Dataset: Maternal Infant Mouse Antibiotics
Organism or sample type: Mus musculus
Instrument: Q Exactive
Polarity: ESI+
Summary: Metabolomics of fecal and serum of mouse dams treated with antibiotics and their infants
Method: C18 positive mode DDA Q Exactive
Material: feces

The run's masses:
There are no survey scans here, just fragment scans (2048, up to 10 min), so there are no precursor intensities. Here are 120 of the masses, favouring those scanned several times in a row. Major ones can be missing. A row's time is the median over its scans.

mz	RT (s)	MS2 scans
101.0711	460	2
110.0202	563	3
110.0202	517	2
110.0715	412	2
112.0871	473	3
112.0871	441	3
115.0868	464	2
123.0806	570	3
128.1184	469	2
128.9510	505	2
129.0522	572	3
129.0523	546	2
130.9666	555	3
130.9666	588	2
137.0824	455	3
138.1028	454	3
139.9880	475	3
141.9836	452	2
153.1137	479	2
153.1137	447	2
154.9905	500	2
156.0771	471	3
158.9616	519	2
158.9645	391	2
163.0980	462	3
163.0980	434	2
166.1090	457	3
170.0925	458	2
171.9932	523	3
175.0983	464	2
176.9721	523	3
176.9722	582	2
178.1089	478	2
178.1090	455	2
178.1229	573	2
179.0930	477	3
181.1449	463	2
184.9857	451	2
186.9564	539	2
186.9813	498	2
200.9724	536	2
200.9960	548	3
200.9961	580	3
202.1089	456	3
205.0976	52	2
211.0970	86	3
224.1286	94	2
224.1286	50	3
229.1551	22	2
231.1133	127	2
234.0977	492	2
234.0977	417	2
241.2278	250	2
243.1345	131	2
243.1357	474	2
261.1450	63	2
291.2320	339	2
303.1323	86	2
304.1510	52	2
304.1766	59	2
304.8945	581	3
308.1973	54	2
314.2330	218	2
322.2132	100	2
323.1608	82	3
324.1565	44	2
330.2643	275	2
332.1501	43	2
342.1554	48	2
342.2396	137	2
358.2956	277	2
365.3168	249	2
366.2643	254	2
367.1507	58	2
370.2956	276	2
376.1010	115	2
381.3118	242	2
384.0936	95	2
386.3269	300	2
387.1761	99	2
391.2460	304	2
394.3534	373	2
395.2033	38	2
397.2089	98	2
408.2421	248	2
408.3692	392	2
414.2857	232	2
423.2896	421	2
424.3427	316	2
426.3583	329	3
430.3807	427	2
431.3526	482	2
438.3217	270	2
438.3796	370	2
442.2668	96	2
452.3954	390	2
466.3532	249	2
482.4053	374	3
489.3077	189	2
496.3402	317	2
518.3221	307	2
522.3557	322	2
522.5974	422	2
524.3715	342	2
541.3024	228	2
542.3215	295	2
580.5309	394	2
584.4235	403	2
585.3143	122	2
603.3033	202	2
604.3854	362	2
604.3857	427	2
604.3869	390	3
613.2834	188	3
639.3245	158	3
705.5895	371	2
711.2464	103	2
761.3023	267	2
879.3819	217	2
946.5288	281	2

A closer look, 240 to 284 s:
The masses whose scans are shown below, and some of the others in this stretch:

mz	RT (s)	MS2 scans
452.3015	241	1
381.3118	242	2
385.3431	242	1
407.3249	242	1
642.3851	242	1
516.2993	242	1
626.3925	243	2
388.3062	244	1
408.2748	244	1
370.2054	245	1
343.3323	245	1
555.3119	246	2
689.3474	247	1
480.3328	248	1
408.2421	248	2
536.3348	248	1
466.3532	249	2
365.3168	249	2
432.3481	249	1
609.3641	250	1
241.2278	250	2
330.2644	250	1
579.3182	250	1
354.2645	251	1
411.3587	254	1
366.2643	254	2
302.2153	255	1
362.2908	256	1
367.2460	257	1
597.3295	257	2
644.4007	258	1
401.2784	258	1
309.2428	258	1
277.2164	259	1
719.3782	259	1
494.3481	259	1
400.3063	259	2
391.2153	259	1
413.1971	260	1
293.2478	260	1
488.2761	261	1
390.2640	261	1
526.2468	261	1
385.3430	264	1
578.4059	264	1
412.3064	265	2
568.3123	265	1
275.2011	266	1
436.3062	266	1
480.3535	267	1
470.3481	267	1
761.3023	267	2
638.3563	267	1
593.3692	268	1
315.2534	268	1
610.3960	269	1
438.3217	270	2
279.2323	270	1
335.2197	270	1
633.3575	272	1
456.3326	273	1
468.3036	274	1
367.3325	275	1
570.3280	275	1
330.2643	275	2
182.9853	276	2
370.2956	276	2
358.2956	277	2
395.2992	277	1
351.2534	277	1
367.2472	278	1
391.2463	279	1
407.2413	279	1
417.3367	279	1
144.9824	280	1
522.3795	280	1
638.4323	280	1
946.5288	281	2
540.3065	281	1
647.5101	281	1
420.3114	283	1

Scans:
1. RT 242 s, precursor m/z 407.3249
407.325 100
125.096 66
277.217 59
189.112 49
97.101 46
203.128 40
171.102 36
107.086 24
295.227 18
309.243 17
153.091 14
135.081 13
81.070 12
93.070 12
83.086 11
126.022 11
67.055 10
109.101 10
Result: Ion C22H44N2NaO3+, likely [M+Na]+ of C22H44N2O3; structure open. This ion alone may not settle the call. (p = 0.91).
Peak formulas, by exact mass: 407.325: precursor; 309.243: C19H33O3+; 295.227: C18H31O3+; 171.102: C9H15O3+; 153.091: C9H13O2+; 135.081: C9H11O+; 125.096: C8H13O+; 109.101: C8H13+; 107.086: C8H11+; 97.101: C7H13+; 93.070: C7H9+; 83.086: C6H11+; 81.070: C6H9+; 67.055: C5H7+

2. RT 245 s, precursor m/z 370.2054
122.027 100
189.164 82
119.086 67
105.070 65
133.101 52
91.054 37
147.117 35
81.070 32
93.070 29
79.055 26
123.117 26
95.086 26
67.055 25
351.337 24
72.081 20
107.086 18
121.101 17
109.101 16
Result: Ion C19H32NO4S+, likely [M+H]+ of C19H31NO4S; structure open. (p = 0.91).
Peak formulas, by exact mass: 189.164: C14H21+; 147.117: C11H15+; 133.101: C10H13+; 123.117: C9H15+; 122.027: C3H8NO2S+; 121.101: C9H13+; 119.086: C9H11+; 109.101: C8H13+; 107.086: C8H11+; 105.070: C8H9+; 95.086: C7H11+; 93.070: C7H9+; 91.054: C7H7+; 81.070: C6H9+; 79.055: C6H7+; 72.081: C4H10N+; 67.055: C5H7+
Possible structures for C19H31NO4S [M+H]+ (probability): CCCCCCCC=CC=CC=CC(CC(=O)O)SCC(N)C(=O)O (in silico): 0.14; none of these: 0.86

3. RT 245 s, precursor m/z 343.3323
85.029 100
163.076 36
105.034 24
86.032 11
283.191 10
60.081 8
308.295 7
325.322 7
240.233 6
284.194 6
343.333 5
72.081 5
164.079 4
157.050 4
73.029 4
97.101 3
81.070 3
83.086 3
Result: Best ion formula, uncertain: C20H43N2O2+. (p = 0.60).
Peak formulas, by exact mass: 343.333: precursor; 325.322: C20H41N2O+; 308.295: C20H38NO+; 240.233: C15H30NO+; 85.029: C4H5O2+; 72.081: C4H10N+; 60.081: C3H10N+

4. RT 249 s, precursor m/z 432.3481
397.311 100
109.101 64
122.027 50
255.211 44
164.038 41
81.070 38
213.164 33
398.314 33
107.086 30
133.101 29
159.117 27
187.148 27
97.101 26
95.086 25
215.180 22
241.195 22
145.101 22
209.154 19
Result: Ion formula C27H46NO3+; adduct and structure open. (p = 0.98). Class: Steroids and steroid derivatives.
Peak formulas, by exact mass: 397.311: C27H41O2+; 255.211: C19H27+; 241.195: C18H25+; 215.180: C16H23+; 213.164: C16H21+; 209.154: C13H21O2+; 187.148: C14H19+; 159.117: C12H15+; 145.101: C11H13+; 133.101: C10H13+; 109.101: C8H13+; 107.086: C8H11+; 97.101: C7H13+; 95.086: C7H11+; 81.070: C6H9+

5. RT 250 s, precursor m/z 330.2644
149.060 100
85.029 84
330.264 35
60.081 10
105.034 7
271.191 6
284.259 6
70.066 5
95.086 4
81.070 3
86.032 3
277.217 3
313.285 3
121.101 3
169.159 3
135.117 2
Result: Fragments are those of a acylcarnitine. Mass fits CAR 11:0, C18H35NO4, as [M+H]+. The spectrum gives chain length, not branching or attachment site.
Peak formulas, by exact mass: 330.264: precursor; 284.259: C17H34NO2+; 271.191: C15H27O4+; 149.060: C9H9O2+; 105.034: C7H5O+; 95.086: C7H11+; 85.029: C4H5O2+; 70.066: C4H8N+; 60.081: C3H10N+

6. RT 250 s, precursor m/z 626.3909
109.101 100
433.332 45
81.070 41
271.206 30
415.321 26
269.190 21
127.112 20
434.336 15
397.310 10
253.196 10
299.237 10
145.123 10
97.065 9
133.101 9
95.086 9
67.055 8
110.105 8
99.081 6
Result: Ion C33H56NO10+, likely [M+NH4]+ of C33H52O10; structure open. (p = 0.99). Class: Steroids and steroid derivatives.
Peak formulas, by exact mass: 433.332: C27H45O4+; 415.321: C27H43O3+; 397.310: C27H41O2+; 299.237: C21H31O+; 271.206: C19H27O+; 269.190: C19H25O+; 253.196: C19H25+; 145.123: C8H17O2+; 133.101: C10H13+; 127.112: C8H15O+; 109.101: C8H13+; 99.081: C6H11O+; 97.065: C6H9O+; 95.086: C7H11+; 81.070: C6H9+; 67.055: C5H7+

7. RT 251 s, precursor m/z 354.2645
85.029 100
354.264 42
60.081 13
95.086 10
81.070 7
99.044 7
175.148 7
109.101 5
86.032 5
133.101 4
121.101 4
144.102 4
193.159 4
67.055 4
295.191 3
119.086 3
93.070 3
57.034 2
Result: Lipid: CAR 13:2 (C20H35NO4, [M+H]+). The chain is known only by its carbons and double bonds.
Peak formulas, by exact mass: 354.264: precursor; 175.148: C13H19+; 133.101: C10H13+; 121.101: C9H13+; 109.101: C8H13+; 99.044: C5H7O2+; 95.086: C7H11+; 85.029: C4H5O2+; 81.070: C6H9+; 60.081: C3H10N+

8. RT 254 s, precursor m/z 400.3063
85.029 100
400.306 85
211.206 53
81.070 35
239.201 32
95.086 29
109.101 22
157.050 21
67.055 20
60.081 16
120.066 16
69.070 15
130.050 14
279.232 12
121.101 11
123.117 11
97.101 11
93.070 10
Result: [M+H]+ of CAR 15:1;O, C22H41NO5 (rule-based lipid annotation).
Peak formulas, by exact mass: 400.306: precursor; 279.232: C18H31O2+; 239.201: C15H27O2+; 211.206: C14H27O+; 157.050: C7H9O4+; 130.050: C5H8NO3+; 123.117: C9H15+; 121.101: C9H13+; 120.066: C4H10NO3+; 109.101: C8H13+; 97.101: C7H13+; 95.086: C7H11+; 93.070: C7H9+; 85.029: C4H5O2+; 81.070: C6H9+; 69.070: C5H9+; 67.055: C5H7+; 60.081: C3H10N+

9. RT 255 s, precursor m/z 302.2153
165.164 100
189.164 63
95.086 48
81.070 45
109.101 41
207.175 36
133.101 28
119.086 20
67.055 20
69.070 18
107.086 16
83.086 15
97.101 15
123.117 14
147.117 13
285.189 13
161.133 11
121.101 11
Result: Best ion formula, uncertain: C16H32NO2S+. (p = 0.81).
Peak formulas, by exact mass: 285.189: C16H29O2S+; 207.175: C14H23O+; 189.164: C14H21+; 165.164: C12H21+; 161.133: C12H17+; 147.117: C11H15+; 133.101: C10H13+; 123.117: C9H15+; 121.101: C9H13+; 119.086: C9H11+; 109.101: C8H13+; 107.086: C8H11+; 97.101: C7H13+; 95.086: C7H11+; 83.086: C6H11+; 81.070: C6H9+; 69.070: C5H9+; 67.055: C5H7+

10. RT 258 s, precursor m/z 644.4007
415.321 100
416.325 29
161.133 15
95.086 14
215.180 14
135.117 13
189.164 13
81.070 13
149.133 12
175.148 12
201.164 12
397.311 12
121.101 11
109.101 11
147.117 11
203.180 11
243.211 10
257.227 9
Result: Ion C33H58NO11+, likely [M+NH4]+ of C33H54O11; structure open. (p = 0.92). Class: Steroids and steroid derivatives.
Peak formulas, by exact mass: 415.321: C27H43O3+; 257.227: C19H29+; 243.211: C18H27+; 215.180: C16H23+; 203.180: C15H23+; 201.164: C15H21+; 189.164: C14H21+; 175.148: C13H19+; 161.133: C12H17+; 149.133: C11H17+; 147.117: C11H15+; 135.117: C10H15+; 121.101: C9H13+; 109.101: C8H13+; 95.086: C7H11+; 81.070: C6H9+

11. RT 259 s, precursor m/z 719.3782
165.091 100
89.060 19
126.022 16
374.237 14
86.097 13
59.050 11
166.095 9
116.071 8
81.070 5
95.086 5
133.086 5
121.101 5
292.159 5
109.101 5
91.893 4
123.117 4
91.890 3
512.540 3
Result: Best ion formula, uncertain: C38H51N6O8+. (p = 0.58).
Peak formulas, by exact mass: 374.237: C25H30N2O+•; 165.091: C10H13O2+; 121.101: C9H13+; 116.071: C5H10NO2+; 109.101: C8H13+; 95.086: C7H11+; 86.097: C5H12N+; 81.070: C6H9+; 59.050: C3H7O+
Possible structures for C38H47N5O8 [M+NH4]+ (probability): COc1cc(CN2C(=O)N(C(CNC(CC(=O)O)c3ccc(OC)c(OC)c3)CC3CC3)C(=O)C2(C)C)ccc1NC(=O)Nc1ccccc1C: 0.39; none of these: 0.61

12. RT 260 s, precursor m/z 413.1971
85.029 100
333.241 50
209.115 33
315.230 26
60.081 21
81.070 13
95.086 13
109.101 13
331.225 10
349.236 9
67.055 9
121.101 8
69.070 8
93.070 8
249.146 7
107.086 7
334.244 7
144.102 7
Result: Ion C19H34NaO6S+, likely [M+Na]+ of C19H34O6S; structure open. (p = 0.92).
Peak formulas, by exact mass: 349.236: C19H34NaO4+; 333.241: C19H34NaO3+; 331.225: C19H32NaO3+; 315.230: C19H32NaO2+; 249.146: C13H22NaO3+; 209.115: C10H18NaO3+; 121.101: C9H13+; 109.101: C8H13+; 107.086: C8H11+; 95.086: C7H11+; 93.070: C7H9+; 85.029: C4H5O2+; 81.070: C6H9+; 69.070: C5H9+; 67.055: C5H7+

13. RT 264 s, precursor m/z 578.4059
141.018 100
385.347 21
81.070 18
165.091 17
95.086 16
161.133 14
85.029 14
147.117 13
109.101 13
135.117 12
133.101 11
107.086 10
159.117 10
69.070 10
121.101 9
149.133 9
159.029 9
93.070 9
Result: Best ion formula, uncertain: C33H56NO7+. (p = 0.78).
Peak formulas, by exact mass: 385.347: C27H45O+; 165.091: C10H13O2+; 161.133: C12H17+; 159.117: C12H15+; 159.029: C6H7O5+; 149.133: C11H17+; 147.117: C11H15+; 141.018: C6H5O4+; 135.117: C10H15+; 133.101: C10H13+; 121.101: C9H13+; 109.101: C8H13+; 107.086: C8H11+; 95.086: C7H11+; 93.070: C7H9+; 85.029: C4H5O2+; 81.070: C6H9+; 69.070: C5H9+

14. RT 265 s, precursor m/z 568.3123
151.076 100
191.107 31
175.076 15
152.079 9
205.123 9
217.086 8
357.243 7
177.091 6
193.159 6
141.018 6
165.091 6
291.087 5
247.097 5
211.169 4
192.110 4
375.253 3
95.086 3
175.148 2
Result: Ion C29H46NO10+, likely [M+NH4]+ of C29H42O10; structure open. (p = 0.98).
Peak formulas, by exact mass: 357.243: C23H33O3+; 291.087: C15H15O6+; 247.097: C14H15O4+; 217.086: C13H13O3+; 211.169: C13H23O2+; 205.123: C13H17O2+; 193.159: C13H21O+; 191.107: C12H15O2+; 177.091: C11H13O2+; 175.076: C11H11O2+; 165.091: C10H13O2+; 151.076: C9H11O2+; 141.018: C6H5O4+

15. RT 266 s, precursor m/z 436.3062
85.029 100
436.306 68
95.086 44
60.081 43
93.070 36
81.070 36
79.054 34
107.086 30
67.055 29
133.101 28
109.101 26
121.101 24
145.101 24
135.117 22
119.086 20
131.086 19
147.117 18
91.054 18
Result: acylcarnitine; CAR 18:4;O; C25H41NO5; [M+H]+. Only the carbons, unsaturation and extra oxygens of the chain are known.
Peak formulas, by exact mass: 436.306: precursor; 147.117: C11H15+; 145.101: C11H13+; 135.117: C10H15+; 133.101: C10H13+; 131.086: C10H11+; 121.101: C9H13+; 119.086: C9H11+; 109.101: C8H13+; 107.086: C8H11+; 95.086: C7H11+; 93.070: C7H9+; 91.054: C7H7+; 85.029: C4H5O2+; 81.070: C6H9+; 79.054: C6H7+; 67.055: C5H7+; 60.081: C3H10N+

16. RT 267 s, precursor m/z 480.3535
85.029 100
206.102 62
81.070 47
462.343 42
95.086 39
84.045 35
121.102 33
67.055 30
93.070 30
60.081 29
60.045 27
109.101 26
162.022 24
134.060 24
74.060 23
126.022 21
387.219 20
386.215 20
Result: Best ion formula, uncertain: C24H50NO8+. (p = 0.69).
Peak formulas, by exact mass: 462.343: C24H48NO7+; 206.102: C8H16NO5+; 134.060: C8H8NO+; 121.102: C9H13+; 109.101: C8H13+; 95.086: C7H11+; 93.070: C7H9+; 85.029: C4H5O2+; 84.045: C4H6NO+; 81.070: C6H9+; 74.060: C3H8NO+; 67.055: C5H7+; 60.081: C3H10N+; 60.045: C2H6NO+

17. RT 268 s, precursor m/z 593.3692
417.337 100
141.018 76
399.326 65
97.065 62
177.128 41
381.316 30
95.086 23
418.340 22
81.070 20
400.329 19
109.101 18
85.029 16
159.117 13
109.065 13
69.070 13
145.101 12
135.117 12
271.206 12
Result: Ion C33H53O9+, likely [M+H]+ of C33H52O9; structure open. (p = 0.97). Class: Steroids and steroid derivatives.
Peak formulas, by exact mass: 417.337: C27H45O3+; 399.326: C27H43O2+; 381.316: C27H41O+; 271.206: C19H27O+; 177.128: C12H17O+; 159.117: C12H15+; 145.101: C11H13+; 141.018: C6H5O4+; 135.117: C10H15+; 109.101: C8H13+; 109.065: C7H9O+; 97.065: C6H9O+; 95.086: C7H11+; 85.029: C4H5O2+; 81.070: C6H9+; 69.070: C5H9+

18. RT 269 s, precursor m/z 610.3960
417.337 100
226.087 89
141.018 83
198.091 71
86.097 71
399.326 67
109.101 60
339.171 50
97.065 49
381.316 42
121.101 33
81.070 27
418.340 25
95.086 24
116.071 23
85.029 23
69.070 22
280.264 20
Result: Elutes with scan 17, and together they fit one molecule, C33H52O9, as [M+H]+ there and [M+NH4]+ here. That would make the ion C33H56NO9+.
Peak formulas, by exact mass: 417.337: C27H45O3+; 399.326: C27H43O2+; 381.316: C27H41O+; 280.264: C18H34NO+; 226.087: C14H12NO2+; 198.091: C13H12NO+; 141.018: C6H5O4+; 121.101: C9H13+; 109.101: C8H13+; 97.065: C6H9O+; 95.086: C7H11+; 85.029: C4H5O2+; 81.070: C6H9+; 69.070: C5H9+

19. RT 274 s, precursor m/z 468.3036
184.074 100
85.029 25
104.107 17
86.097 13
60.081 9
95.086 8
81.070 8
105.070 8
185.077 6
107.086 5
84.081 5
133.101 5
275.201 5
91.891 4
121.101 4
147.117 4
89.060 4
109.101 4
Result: Small ions: 105.070 C8H9+, 104.107 C5H14NO+, 95.086 C7H11+, 86.097 C5H12N+, 85.029 C4H5O2+, 81.070 C6H9+, 60.081 C3H10N+.

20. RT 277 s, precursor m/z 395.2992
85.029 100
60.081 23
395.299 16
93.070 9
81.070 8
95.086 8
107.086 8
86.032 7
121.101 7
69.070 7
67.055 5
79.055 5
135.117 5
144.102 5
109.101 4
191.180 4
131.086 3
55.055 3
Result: Small ions: 135.117 C10H15+, 121.101 C9H13+, 107.086 C8H11+, 95.086 C7H11+, 93.070 C7H9+, 85.029 C4H5O2+, 81.070 C6H9+, 79.055 C6H7+, 69.070 C5H9+, 67.055 C5H7+, 60.081 C3H10N+.

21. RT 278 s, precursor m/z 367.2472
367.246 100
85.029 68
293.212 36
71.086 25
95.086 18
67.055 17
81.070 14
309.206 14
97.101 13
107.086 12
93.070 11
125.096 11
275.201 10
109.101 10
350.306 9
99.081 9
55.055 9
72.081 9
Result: Best ion formula, uncertain: C19H36NaO5+. A better scan would help confirm this. (p = 0.74).
Peak formulas, by exact mass: 367.246: precursor; 293.212: C18H29O3+; 275.201: C18H27O2+; 125.096: C8H13O+; 109.101: C8H13+; 107.086: C8H11+; 99.081: C6H11O+; 97.101: C7H13+; 95.086: C7H11+; 93.070: C7H9+; 85.029: C4H5O2+; 81.070: C6H9+; 71.086: C5H11+; 67.055: C5H7+; 55.055: C4H7+
Possible structures for C19H36O5 [M+Na]+ (probability): bempedoic acid, CC(C)(CCCCCC(O)CCCCCC(C)(C)C(=O)O)C(=O)O: 0.37; none of these: 0.63

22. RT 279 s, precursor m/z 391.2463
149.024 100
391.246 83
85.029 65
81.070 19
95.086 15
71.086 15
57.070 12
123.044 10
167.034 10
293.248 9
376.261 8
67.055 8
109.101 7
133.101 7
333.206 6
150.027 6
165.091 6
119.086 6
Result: Ion C21H36NaO5+, likely [M+Na]+ of C21H36O5; structure open. (p = 0.90).
Peak formulas, by exact mass: 391.246: precursor; 293.248: C19H33O2+; 167.034: C8H7O4+; 165.091: C10H13O2+; 149.024: C8H5O3+; 133.101: C10H13+; 123.044: C7H7O2+; 119.086: C9H11+; 109.101: C8H13+; 95.086: C7H11+; 85.029: C4H5O2+; 81.070: C6H9+; 71.086: C5H11+; 67.055: C5H7+; 57.070: C4H9+

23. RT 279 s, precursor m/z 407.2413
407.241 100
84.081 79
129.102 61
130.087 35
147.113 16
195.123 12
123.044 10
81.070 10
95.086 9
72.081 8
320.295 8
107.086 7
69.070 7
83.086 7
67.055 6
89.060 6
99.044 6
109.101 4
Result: Small ions: 147.113 C6H15N2O2+, 130.087 C6H12NO2+, 129.102 C6H13N2O+, 123.044 C7H7O2+, 109.101 C8H13+, 107.086 C8H11+, 99.044 C5H7O2+, 95.086 C7H11+, 89.060 C4H9O2+, 84.081 C5H10N+, 83.086 C6H11+, 81.070 C6H9+, 72.081 C4H10N+, 69.070 C5H9+, 67.055 C5H7+.

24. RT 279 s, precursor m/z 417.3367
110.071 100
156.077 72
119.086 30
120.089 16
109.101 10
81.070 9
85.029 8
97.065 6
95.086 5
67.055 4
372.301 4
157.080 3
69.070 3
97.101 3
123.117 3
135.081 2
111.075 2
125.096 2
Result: Best ion formula, uncertain: C27H45O3+.

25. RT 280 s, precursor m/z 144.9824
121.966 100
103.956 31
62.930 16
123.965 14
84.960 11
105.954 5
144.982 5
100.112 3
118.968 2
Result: Reads as inorganic or metal-containing ion. (p = 0.80)

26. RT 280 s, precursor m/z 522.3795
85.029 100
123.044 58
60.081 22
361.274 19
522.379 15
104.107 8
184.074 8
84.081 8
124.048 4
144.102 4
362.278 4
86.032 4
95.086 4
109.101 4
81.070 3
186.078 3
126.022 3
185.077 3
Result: Ion C30H52NO6+, likely [M+H]+ of C30H51NO6; structure open. (p = 0.82). Class: Fatty Acyls.
Peak formulas, by exact mass: 522.379: precursor; 361.274: C23H37O3+; 144.102: C7H14NO2+; 123.044: C7H7O2+; 104.107: C5H14NO+; 85.029: C4H5O2+; 84.081: C5H10N+; 60.081: C3H10N+
Possible structures for C30H51NO6 [M+H]+ (probability): C[N+](C)(C)CC(CC(=O)[O-])OC(=O)CCCCCCCCCCCCCCCCc1cc(O)cc(O)c1 (in silico): 0.13; CC(CCCCCCCCCCCCCCc1cc(O)cc(O)c1)C(=O)OC(CC(=O)[O-])C[N+](C)(C)C (in silico): 0.04; none of these: 0.83

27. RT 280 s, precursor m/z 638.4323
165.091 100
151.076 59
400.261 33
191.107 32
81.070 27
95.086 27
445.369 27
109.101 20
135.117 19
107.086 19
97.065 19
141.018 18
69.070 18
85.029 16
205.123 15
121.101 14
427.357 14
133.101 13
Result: Candidate ion formulas, none certain: C32H66NO7P2+ 0.36. Small ions: 165.091 C10H13O2+, 151.076 C9H11O2+, 141.018 C6H5O4+, 135.117 C10H15+, 133.101 C10H13+, 121.101 C9H13+, 109.101 C8H13+, 107.086 C8H11+, 97.065 C6H9O+, 95.086 C7H11+, 85.029 C4H5O2+, 81.070 C6H9+, 69.070 C5H9+.

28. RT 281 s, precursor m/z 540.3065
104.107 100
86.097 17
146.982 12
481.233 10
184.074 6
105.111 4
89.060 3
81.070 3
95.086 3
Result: Ion C26H48NNaO7P+, likely [M+Na]+ of C26H48NO7P; structure open. (p = 0.94). Class: Glycerophospholipids.
Peak formulas, by exact mass: 481.233: C23H39NaO7P+; 146.982: C2H5NaO4P+; 104.107: C5H14NO+; 86.097: C5H12N+

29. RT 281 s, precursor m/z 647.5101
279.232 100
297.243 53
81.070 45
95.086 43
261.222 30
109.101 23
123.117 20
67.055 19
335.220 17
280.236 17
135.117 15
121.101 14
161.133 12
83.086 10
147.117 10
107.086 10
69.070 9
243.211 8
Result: Best ion formula, uncertain: C36H71O9+. This ion alone may not settle the call. (p = 0.87).
Peak formulas, by exact mass: 297.243: C18H33O3+; 279.232: C18H31O2+; 261.222: C18H29O+; 243.211: C18H27+; 161.133: C12H17+; 147.117: C11H15+; 135.117: C10H15+; 123.117: C9H15+; 121.101: C9H13+; 109.101: C8H13+; 107.086: C8H11+; 95.086: C7H11+; 83.086: C6H11+; 81.070: C6H9+; 69.070: C5H9+; 67.055: C5H7+

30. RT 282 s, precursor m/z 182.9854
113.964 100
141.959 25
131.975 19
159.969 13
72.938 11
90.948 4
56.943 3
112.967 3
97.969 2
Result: Reads as inorganic or metal-containing ion. (p = 0.80)

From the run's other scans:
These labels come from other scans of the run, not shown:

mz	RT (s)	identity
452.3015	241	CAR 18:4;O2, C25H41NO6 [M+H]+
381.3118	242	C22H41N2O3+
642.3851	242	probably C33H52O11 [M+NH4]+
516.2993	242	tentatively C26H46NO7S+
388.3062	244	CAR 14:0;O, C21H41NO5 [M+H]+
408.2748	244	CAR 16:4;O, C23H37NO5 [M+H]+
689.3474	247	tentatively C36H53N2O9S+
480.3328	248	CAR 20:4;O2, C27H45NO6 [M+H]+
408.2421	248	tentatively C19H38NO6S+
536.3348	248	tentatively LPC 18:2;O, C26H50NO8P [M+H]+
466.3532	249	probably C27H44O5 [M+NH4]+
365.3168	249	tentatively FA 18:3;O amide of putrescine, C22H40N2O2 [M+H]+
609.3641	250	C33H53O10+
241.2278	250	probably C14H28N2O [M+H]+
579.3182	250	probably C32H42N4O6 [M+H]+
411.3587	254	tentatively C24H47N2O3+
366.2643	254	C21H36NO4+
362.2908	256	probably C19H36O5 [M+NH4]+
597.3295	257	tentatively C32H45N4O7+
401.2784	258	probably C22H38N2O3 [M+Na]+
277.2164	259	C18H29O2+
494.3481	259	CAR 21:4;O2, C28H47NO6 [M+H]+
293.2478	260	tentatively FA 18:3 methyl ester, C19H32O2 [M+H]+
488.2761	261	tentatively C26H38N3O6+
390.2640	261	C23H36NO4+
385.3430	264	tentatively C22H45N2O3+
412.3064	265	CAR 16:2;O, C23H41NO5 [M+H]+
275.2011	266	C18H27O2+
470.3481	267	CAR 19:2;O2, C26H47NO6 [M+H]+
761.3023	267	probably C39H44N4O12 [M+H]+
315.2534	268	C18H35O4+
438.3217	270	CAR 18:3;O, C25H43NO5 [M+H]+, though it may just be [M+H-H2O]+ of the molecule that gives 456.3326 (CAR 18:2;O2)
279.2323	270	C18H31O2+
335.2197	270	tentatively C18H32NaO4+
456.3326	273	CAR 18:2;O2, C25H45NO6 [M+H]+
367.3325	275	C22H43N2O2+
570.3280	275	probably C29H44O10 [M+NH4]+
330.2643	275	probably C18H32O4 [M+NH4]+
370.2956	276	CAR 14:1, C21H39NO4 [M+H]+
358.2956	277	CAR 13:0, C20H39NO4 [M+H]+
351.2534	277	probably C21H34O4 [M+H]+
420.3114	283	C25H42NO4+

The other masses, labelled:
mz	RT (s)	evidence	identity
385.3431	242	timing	probably [M+H]+ of the molecule that gives 407.3249 (C22H44N2O3)
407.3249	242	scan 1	probably C22H44N2O3 [M+Na]+
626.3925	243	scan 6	probably C33H52O10 [M+NH4]+
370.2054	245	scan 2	probably C19H31NO4S [M+H]+
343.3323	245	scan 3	tentatively C20H43N2O2+
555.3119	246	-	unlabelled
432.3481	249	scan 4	C27H46NO3+
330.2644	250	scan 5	CAR 11:0, C18H35NO4 [M+H]+
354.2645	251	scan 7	CAR 13:2, C20H35NO4 [M+H]+
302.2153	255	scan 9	tentatively C16H32NO2S+
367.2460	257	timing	probably [M+Na]+ of the molecule that gives 362.2908 (C19H36O5)
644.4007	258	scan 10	probably C33H54O11 [M+NH4]+
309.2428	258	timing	probably [M+H-2H2O]+ of the molecule that gives 362.2908 (C19H36O5)
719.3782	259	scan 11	tentatively C38H51N6O8+
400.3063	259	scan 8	CAR 15:1;O, C22H41NO5 [M+H]+
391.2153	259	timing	probably [M+H]+ of the molecule that gives 413.1971 (C19H34O6S)
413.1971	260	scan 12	probably C19H34O6S [M+Na]+
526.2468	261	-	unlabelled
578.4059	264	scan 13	tentatively C33H56NO7+
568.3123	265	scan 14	probably C29H42O10 [M+NH4]+
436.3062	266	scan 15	CAR 18:4;O, C25H41NO5 [M+H]+
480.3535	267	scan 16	tentatively C24H50NO8+
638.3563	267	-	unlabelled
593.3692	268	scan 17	probably C33H52O9 [M+H]+
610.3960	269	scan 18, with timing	probably [M+NH4]+ of the molecule that gives 593.3692 (C33H52O9)
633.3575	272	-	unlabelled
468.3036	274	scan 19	unlabelled
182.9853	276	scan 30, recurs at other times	probably an inorganic or metal-containing ion (perhaps background, or a peak's tail)
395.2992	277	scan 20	unlabelled
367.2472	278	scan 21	tentatively C19H36NaO5+
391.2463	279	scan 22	probably C21H36O5 [M+Na]+
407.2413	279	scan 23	unlabelled
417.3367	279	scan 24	tentatively C27H45O3+
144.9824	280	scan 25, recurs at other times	probably an inorganic or metal-containing ion (perhaps background, or a peak's tail)
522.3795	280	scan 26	probably C30H51NO6 [M+H]+
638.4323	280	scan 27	unlabelled
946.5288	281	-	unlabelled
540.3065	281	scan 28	probably C26H48NO7P [M+Na]+
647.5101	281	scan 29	tentatively C36H71O9+

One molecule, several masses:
- At 242 s, 2 masses probably come from one molecule, C22H44N2O3: 407.3249 [M+Na]+ and 385.3431 [M+H]+.
- At 256 s, 3 masses probably come from one molecule, C19H36O5: 362.2908 [M+NH4]+, 367.2460 [M+Na]+ and 309.2428 [M+H-2H2O]+.
- At 260 s, 2 masses probably come from one molecule, C19H34O6S: 413.1971 [M+Na]+ and 391.2153 [M+H]+.
- At 268 s, 2 masses probably come from one molecule, C33H52O9: 593.3692 [M+H]+ and 610.3960 [M+NH4]+.